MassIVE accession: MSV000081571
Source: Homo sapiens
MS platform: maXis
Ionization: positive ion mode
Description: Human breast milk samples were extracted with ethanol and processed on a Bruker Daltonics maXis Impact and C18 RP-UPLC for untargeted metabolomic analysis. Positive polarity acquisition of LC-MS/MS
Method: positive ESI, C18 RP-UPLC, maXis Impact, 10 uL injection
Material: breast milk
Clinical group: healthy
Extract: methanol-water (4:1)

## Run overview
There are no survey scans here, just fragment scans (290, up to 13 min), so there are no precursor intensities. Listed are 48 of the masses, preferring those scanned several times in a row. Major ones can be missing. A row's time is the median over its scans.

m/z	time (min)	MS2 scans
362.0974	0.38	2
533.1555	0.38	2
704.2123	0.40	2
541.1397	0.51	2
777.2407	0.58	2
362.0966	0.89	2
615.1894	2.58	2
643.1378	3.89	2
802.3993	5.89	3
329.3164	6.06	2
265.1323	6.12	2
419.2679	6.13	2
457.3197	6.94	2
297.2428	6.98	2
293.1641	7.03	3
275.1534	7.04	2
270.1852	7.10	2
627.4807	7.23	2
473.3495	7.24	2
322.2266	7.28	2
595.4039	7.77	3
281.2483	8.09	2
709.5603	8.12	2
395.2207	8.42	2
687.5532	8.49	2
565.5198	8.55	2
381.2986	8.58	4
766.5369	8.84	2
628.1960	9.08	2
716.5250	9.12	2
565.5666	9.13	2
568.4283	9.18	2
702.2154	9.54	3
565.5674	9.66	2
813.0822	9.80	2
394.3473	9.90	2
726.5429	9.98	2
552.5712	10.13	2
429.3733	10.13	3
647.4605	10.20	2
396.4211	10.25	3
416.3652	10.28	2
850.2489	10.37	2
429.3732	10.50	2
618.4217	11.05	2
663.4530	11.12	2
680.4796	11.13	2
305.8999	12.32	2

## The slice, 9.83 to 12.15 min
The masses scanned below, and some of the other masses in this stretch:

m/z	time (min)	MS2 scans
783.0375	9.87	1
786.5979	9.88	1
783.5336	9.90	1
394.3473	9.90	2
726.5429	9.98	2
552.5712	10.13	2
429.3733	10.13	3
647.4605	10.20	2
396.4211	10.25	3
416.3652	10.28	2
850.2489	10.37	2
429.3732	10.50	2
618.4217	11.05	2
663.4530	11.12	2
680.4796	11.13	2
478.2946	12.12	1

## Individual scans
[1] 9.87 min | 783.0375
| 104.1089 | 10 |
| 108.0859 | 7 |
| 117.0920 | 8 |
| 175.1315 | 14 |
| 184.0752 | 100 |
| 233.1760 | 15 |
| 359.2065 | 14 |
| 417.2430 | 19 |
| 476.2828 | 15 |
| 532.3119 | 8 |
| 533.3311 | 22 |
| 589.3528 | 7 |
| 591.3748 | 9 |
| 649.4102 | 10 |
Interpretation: Fragments with one fitting formula: 117.0920 C6H13O2+. No formula scored well. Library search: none.

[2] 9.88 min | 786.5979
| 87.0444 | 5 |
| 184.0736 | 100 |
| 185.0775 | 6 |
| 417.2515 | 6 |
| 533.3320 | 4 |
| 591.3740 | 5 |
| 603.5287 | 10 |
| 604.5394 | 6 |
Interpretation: Fragments are those of a phosphatidylcholine. Mass fits PC 36:2, C44H84NO8P, as [M+H]+.
Assigned peaks: 184.0736 = C5H15NO4P+ | 87.0444 = C4H7O2+

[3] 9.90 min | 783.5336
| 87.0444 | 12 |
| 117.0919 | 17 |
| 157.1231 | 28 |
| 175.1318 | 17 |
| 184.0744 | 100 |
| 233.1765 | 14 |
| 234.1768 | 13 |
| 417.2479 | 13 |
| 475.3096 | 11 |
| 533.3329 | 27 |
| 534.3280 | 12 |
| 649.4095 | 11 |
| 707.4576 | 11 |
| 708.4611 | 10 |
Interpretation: Fragments with one fitting formula: 157.1231 C9H17O2+, 117.0919 C6H13O2+, 87.0444 C4H7O2+. No formula scored well. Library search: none.

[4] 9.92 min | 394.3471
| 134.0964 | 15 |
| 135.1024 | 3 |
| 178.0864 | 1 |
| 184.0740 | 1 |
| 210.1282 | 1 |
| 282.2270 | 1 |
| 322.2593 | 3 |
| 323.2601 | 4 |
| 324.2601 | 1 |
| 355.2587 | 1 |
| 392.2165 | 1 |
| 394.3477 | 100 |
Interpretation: [M+H]+ of C28H43N; best candidate, uncertain: DODPA, CC(C)(C)CC(C)(C)c1ccc(Nc2ccc(C(C)(C)CC(C)(C)C)cc2)cc1. This scan alone may not settle the call.
Assigned peaks: 394.3477 = precursor | 323.2601 = C23H33N+• | 210.1282 = C15H16N+ | 134.0964 = C9H12N+
Ranked candidates for C28H43N [M+H]+: DODPA, CC(C)(C)CC(C)(C)c1ccc(Nc2ccc(C(C)(C)CC(C)(C)C)cc2)cc1: 65% | CCC(C)CC(C)(C)c1ccc(Nc2ccc(C(C)(C)CC(C)(C)C)cc2)cc1: 4% | other: 31%

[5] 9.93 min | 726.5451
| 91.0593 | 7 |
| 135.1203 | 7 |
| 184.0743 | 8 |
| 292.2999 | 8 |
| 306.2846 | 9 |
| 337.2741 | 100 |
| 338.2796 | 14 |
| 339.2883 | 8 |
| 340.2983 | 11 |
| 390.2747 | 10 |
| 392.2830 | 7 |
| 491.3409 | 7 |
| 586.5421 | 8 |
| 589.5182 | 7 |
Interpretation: The ion is C41H77NO7P+. Likely class: Glycerophospholipids.
Assigned peaks: 589.5182 = C38H69O4+ | 337.2741 = C21H37O3+ | 292.2999 = C20H38N+ | 184.0743 = C5H15NO4P+

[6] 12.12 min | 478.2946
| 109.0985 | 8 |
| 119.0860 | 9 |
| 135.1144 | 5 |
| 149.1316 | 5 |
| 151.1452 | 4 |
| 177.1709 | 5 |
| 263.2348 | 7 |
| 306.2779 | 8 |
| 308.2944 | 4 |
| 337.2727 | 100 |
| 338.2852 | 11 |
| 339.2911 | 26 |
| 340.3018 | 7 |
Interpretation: LPE 18:2, C23H44NO7P, [M+H]+; lysophosphatidylethanolamine by its class-specific fragments.
Assigned peaks: 339.2911 = C21H39O3+ | 308.2944 = C20H38NO+ | 119.0860 = C9H11+

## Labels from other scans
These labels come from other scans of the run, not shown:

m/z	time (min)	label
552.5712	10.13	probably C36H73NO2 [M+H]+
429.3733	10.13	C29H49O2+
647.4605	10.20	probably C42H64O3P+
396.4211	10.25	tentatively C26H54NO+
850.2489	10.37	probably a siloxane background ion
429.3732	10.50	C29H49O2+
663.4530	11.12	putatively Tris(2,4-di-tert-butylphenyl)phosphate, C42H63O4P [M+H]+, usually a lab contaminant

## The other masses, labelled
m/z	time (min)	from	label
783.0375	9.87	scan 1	unknown
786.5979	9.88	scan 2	PC 36:2, C44H84NO8P [M+H]+
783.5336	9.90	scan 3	unknown
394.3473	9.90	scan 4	tentatively DODPA, C28H43N [M+H]+, usually a lab contaminant
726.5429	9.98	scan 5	C41H77NO7P+
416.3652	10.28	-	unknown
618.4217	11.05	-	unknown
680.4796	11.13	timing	probably [M+NH4]+ of the molecule that gives 663.4530 (putatively Tris(2,4-di-tert-butylphenyl)phosphate), usually a lab contaminant
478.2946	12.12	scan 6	LPE 18:2, C23H44NO7P [M+H]+

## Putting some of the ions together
- At 11.12 min, 2 masses probably come from one molecule, putatively Tris(2,4-di-tert-butylphenyl)phosphate (C42H63O4P), usually a lab contaminant: 663.4530 [M+H]+ and 680.4796 [M+NH4]+.